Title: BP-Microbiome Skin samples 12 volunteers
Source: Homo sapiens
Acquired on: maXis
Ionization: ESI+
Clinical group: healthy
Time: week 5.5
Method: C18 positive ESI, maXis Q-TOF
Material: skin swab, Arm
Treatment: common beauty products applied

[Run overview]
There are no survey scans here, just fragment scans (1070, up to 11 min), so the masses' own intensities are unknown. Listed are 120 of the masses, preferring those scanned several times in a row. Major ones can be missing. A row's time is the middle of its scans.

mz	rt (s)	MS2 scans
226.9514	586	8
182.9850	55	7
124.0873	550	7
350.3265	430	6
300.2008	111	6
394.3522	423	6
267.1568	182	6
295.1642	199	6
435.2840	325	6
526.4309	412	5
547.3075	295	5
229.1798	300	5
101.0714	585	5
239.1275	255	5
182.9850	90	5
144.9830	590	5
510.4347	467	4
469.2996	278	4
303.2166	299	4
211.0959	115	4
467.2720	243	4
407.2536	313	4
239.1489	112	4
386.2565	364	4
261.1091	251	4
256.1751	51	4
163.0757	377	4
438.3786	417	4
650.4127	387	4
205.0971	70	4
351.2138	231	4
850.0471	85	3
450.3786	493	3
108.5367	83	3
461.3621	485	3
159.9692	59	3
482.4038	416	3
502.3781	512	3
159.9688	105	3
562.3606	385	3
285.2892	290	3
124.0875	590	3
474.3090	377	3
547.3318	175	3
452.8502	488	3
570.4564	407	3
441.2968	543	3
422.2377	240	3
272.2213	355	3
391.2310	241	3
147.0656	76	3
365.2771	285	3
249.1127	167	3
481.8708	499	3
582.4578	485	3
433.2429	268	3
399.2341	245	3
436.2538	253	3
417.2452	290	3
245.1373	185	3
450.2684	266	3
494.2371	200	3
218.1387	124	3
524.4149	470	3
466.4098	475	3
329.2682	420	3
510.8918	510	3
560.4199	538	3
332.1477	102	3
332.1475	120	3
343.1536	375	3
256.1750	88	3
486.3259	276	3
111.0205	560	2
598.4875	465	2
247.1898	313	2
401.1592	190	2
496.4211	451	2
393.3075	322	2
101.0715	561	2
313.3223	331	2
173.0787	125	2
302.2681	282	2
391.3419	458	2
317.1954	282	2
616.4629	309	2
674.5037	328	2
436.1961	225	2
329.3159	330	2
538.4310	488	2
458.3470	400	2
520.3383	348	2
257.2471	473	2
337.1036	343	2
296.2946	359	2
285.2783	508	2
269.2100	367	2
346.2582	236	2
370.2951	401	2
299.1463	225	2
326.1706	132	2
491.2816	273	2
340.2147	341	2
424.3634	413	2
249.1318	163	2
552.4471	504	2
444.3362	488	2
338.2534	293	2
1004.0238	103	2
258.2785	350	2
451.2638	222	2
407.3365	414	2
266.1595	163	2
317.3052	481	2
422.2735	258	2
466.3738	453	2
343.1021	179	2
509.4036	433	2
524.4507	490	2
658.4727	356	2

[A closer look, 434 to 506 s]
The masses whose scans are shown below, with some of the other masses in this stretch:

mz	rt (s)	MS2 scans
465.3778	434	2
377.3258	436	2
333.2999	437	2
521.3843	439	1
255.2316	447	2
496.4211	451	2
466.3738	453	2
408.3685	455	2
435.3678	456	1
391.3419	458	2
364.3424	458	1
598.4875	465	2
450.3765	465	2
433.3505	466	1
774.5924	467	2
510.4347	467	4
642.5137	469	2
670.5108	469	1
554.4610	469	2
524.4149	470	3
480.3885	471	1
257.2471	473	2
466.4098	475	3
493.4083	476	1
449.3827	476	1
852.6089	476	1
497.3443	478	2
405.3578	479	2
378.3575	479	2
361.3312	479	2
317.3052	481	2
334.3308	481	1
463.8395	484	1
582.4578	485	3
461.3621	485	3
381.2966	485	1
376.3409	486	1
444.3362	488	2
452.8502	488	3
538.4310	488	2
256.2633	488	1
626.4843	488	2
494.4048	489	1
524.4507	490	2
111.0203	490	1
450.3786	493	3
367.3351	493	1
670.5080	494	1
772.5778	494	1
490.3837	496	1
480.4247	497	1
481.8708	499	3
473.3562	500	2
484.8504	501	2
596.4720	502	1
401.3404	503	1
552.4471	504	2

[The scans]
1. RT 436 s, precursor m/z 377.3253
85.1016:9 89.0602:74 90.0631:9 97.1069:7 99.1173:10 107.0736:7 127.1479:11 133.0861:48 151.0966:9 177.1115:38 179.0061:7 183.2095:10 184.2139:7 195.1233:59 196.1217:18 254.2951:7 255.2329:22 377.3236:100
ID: Ion C21H45O5+, likely [M+H]+ of C21H44O5; structure open. Likely class: Organooxygen compounds.
Assigned peaks:
377.3236 = precursor
195.1233 = C8H19O5+
183.2095 = C13H27+
151.0966 = C6H15O4+
127.1479 = C9H19+
99.1173 = C7H15+
85.1016 = C6H13+
Structure candidates for C21H44O5 [M+H]+, most likely first:
2-[2-[2-(2-tridecoxyethoxy)ethoxy]ethoxy]ethanol, CCCCCCCCCCCCCOCCOCCOCCOCCO: 0.48
none of these: 0.52

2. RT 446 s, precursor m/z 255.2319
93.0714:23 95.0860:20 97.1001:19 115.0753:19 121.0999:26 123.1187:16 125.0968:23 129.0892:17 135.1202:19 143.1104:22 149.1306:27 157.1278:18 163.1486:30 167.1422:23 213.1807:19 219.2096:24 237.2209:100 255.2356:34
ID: The ion is C16H31O2+.
Assigned peaks:
237.2209 = C16H29O+
219.2096 = C16H27+
167.1422 = C11H19O+
125.0968 = C8H13O+
121.0999 = C9H13+
115.0753 = C6H11O2+
97.1001 = C7H13+
95.0860 = C7H11+

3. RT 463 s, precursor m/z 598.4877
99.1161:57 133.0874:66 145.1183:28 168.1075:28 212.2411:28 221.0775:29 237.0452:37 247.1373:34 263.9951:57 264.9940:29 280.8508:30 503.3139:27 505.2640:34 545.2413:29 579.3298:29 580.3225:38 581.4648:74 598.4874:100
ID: Ion formula probably C31H68NO9+. A better scan would help confirm this. Much of the strong signal is not assigned to this ion.

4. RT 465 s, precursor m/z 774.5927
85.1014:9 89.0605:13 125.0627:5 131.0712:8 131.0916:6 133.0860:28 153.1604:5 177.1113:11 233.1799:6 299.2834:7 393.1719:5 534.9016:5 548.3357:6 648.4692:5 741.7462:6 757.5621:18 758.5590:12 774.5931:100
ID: Ion formula probably C39H84NO13+.
Assigned peaks:
774.5931 = precursor
758.5590 = C38H80NO13+
757.5621 = C39H81O13+
177.1113 = C8H17O4+
133.0860 = C6H13O3+
131.0712 = C6H11O3+
89.0605 = C4H9O2+
85.1014 = C6H13+

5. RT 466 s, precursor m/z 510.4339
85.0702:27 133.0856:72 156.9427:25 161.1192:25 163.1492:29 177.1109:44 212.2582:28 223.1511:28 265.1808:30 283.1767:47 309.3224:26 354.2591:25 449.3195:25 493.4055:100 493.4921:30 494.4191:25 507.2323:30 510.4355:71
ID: Ion formula probably C27H60NO7+. A better scan would help confirm this.

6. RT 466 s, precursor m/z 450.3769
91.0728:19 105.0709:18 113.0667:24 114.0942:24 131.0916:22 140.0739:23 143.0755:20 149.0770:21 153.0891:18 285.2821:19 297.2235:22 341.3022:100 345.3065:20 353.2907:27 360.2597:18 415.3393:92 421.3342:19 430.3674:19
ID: Ion formula probably C24H52NO6+. Much of the strong signal is not assigned to this ion.

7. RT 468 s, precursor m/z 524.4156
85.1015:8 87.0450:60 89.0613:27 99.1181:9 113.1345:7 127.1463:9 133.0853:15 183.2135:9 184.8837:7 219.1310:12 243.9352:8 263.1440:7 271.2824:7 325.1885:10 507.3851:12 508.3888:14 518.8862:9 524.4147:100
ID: Ion formula probably C27H58NO8+. The call may need more than this one scan.

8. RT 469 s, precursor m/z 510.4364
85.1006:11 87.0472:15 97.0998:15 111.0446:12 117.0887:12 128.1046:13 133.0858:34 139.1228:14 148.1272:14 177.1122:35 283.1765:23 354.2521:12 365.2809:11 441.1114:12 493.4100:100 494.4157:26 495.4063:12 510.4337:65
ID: Tentatively CCCCCCCCCCCCCCCOCCOCCOCCOCCOCCOCCO or a related isomer (C27H56O7, [M+NH4]+). Likely class: Organooxygen compounds. A better scan would help confirm this.
Assigned peaks:
510.4337 = precursor
493.4100 = C27H57O7+
283.1765 = C12H27O7+
111.0446 = C6H7O2+
97.0998 = C7H13+
85.1006 = C6H13+

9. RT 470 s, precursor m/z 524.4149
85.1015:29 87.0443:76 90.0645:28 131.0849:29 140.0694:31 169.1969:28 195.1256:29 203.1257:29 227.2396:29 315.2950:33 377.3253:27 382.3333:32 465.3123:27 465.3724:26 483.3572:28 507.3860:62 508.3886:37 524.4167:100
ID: Precursor loses NH3 to 507.3860. Low-mass fragments fit 87.0443 C4H7O2+, 85.1015 C6H13+. No confident formula. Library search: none.

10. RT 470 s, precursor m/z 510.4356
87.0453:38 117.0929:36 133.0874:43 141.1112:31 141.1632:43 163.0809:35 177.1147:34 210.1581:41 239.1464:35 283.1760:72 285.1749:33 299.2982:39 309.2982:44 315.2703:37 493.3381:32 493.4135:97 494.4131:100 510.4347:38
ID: The ion is C27H60NO7+. A better scan would help confirm this.

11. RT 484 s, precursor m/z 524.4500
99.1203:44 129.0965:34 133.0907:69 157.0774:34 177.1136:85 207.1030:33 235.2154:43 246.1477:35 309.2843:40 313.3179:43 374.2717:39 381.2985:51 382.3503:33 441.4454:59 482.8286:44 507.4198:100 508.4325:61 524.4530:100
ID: Ion formula probably C28H62NO7+. A better scan would help confirm this.

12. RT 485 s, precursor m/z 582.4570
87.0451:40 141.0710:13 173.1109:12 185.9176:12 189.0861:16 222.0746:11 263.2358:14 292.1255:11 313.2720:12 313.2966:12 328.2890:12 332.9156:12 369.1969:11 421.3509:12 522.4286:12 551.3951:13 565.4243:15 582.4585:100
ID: Low-mass fragments fit 87.0451 C4H7O2+. No confident formula. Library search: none.

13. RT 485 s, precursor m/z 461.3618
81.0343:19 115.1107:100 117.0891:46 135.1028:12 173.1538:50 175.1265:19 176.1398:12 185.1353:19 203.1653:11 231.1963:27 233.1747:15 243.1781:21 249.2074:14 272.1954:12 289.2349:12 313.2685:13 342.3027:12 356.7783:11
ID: Ion formula probably C29H49O4+. A better scan would help confirm this.
Assigned peaks:
289.2349 = C16H33O4+
249.2074 = C13H29O4+
233.1747 = C12H25O4+
231.1963 = C13H27O3+
203.1653 = C11H23O3+
173.1538 = C10H21O2+
135.1028 = C6H15O3+
115.1107 = C7H15O+
81.0343 = C5H5O+
Structure candidates for C29H48O4 [M+H]+, most likely first:
Lexacalcitol, C=C1C(=CC=C2CCCC3(C)C2CCC3C(C)OCCCC(O)(CC)CC)CC(O)CC1O: 0.10
none of these: 0.90

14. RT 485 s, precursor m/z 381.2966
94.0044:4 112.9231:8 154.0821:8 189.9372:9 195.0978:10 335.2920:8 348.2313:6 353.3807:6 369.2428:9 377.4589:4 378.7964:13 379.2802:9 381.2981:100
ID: The ion is C21H42NaO4+. Another ion of the same compound would help confirm this.

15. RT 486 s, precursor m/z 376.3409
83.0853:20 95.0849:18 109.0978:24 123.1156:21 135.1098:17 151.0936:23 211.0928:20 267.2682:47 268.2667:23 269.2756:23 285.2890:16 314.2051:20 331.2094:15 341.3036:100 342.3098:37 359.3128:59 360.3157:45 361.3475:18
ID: Ion formula probably C21H46NO4+.
Assigned peaks:
359.3128 = C21H43O4+
341.3036 = C21H41O3+
267.2682 = C18H35O+
123.1156 = C9H15+
95.0849 = C7H11+
83.0853 = C6H11+

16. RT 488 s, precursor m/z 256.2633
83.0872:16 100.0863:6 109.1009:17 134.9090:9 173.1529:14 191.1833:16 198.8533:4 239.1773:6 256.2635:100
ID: Ion formula probably C16H34NO+.

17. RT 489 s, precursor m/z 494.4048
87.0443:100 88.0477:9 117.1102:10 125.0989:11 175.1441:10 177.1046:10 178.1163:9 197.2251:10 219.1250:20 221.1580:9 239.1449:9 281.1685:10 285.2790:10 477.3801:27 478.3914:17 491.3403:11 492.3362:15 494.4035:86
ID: Precursor loses NH3 to 477.3801. Low-mass fragments fit 87.0443 C4H7O2+. No confident formula. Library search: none.

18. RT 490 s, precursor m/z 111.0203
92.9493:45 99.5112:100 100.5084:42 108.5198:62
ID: Ion formula probably C2H8O3P+. A better scan would help confirm this. Much of the strong signal is not assigned to this ion.

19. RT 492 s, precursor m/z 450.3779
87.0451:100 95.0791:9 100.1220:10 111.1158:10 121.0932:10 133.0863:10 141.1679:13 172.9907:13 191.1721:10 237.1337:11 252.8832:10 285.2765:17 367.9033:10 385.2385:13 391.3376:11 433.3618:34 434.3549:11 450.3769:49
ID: Low-mass fragments fit 111.1158 C8H15+, 87.0451 C4H7O2+. No confident formula. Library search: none.

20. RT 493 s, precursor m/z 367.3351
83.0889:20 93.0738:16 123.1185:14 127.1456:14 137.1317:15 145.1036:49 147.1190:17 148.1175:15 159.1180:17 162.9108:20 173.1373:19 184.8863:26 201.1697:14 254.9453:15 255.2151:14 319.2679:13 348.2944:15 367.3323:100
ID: Ion formula probably C27H43+. A better scan would help confirm this. Much of the strong signal is not assigned to this ion.

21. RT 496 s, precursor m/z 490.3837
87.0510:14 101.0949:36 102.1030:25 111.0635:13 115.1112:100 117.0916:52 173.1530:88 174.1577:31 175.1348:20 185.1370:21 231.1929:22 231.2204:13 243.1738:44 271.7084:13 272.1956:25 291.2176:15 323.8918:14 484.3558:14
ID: Low-mass fragments fit 102.1030 C4H12N3+. No confident formula. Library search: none.

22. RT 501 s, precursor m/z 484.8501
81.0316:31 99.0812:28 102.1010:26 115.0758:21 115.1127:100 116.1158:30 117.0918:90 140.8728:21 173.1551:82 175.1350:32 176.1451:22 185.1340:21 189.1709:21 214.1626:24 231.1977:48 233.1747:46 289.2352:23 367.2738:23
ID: Low-mass fragments fit 117.0918 C6H13O2+, 115.1127 C7H15O+. No confident formula. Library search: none.

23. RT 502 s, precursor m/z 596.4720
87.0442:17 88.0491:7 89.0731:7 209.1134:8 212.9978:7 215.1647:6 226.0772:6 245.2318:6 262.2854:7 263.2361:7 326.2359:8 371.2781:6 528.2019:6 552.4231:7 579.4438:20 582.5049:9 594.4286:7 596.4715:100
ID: Precursor loses NH3 to 579.4438. Low-mass fragments fit 87.0442 C4H7O2+. No confident formula. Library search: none.

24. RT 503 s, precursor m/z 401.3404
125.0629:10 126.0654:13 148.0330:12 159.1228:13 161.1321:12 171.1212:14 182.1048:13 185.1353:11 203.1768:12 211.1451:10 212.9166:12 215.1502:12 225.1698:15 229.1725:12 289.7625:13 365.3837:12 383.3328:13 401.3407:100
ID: Ion formula probably C27H45O2+. Much of the strong signal is not assigned to this ion.

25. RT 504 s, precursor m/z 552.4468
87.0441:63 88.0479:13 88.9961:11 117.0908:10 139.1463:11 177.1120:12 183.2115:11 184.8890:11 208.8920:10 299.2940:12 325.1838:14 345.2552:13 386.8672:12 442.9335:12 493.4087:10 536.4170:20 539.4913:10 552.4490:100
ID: Low-mass fragments fit 87.0441 C4H7O2+. Ranked ion formulas (unconfirmed): C29H62NO8+ 0.10. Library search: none.

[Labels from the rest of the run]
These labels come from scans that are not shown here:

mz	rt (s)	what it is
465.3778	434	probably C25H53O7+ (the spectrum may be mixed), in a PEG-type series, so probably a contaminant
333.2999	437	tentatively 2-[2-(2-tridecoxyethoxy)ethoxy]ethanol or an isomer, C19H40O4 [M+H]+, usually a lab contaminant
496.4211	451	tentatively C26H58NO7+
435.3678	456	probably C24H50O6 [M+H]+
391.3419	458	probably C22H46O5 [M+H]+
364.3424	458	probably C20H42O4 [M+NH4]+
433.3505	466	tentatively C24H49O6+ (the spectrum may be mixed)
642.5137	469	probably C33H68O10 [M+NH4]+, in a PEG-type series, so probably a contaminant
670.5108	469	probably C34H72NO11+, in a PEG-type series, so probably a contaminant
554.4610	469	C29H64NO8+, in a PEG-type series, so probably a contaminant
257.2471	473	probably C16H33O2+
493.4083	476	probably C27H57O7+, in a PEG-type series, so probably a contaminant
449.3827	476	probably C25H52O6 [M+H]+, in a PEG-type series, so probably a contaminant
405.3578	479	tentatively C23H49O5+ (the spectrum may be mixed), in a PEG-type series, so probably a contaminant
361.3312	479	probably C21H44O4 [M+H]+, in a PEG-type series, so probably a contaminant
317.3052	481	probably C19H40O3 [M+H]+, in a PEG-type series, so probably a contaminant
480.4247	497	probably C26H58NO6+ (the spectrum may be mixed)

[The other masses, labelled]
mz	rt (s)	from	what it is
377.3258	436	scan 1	probably C21H44O5 [M+H]+, in a PEG-type series, so probably a contaminant
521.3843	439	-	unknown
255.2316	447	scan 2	C16H31O2+
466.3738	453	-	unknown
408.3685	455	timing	probably [M+NH4]+ of the molecule that gives 391.3419 (C22H46O5)
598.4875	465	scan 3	tentatively C31H68NO9+ (the spectrum may be mixed), in a PEG-type series, so probably a contaminant
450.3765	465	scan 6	tentatively C24H52NO6+ (the spectrum may be mixed)
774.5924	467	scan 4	tentatively C39H84NO13+
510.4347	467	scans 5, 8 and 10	tentatively CCCCCCCCCCCCCCCOCCOCCOCCOCCOCCOCCO or an isomer, C27H56O7 [M+NH4]+, usually a lab contaminant
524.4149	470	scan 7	tentatively C27H58NO8+
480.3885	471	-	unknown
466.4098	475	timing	probably [M+NH4]+ of the molecule that gives 449.3827 (C25H52O6), in a PEG-type series, so probably a contaminant
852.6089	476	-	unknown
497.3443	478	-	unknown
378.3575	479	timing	probably [M+NH4]+ of the molecule that gives 361.3312 (C21H44O4), in a PEG-type series, so probably a contaminant
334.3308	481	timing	probably [M+NH4]+ of the molecule that gives 317.3052 (C19H40O3), in a PEG-type series, so probably a contaminant
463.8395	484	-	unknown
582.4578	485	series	probably a PEG-type polymer or detergent, in a series 44.026 Da apart in neutral mass
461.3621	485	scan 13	tentatively C29H49O4+
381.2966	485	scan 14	probably C21H42NaO4+
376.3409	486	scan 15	tentatively C21H46NO4+
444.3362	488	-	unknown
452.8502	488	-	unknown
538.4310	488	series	probably a PEG-type polymer or detergent, in a series 44.026 Da apart in neutral mass
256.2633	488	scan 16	tentatively C16H34NO+
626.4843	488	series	probably a PEG-type polymer or detergent, in a series 44.026 Da apart in neutral mass
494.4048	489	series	probably a PEG-type polymer or detergent, in a series 44.026 Da apart in neutral mass
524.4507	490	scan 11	tentatively C28H62NO7+
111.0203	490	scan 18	tentatively C2H8O3P+ (the spectrum may be mixed)
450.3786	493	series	probably a PEG-type polymer or detergent, in a series 44.026 Da apart in neutral mass
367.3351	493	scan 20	tentatively C27H43+ (the spectrum may be mixed)
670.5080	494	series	probably a PEG-type polymer or detergent, in a series 44.026 Da apart in neutral mass
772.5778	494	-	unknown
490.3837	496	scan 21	unknown
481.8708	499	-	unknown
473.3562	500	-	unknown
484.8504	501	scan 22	unknown
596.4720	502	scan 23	unknown
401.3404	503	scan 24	tentatively C27H45O2+ (the spectrum may be mixed)
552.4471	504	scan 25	unknown

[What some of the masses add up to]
- At 458 s, 2 masses probably come from one molecule, C22H46O5: 391.3419 [M+H]+ and 408.3685 [M+NH4]+.
- At 476 s, 2 masses probably come from one molecule, C25H52O6, in a PEG-type series, so probably a contaminant: 449.3827 [M+H]+ and 466.4098 [M+NH4]+.
- At 479 s, 2 masses probably come from one molecule, C21H44O4, in a PEG-type series, so probably a contaminant: 361.3312 [M+H]+ and 378.3575 [M+NH4]+.
- At 481 s, 2 masses probably come from one molecule, C19H40O3, in a PEG-type series, so probably a contaminant: 317.3052 [M+H]+ and 334.3308 [M+NH4]+.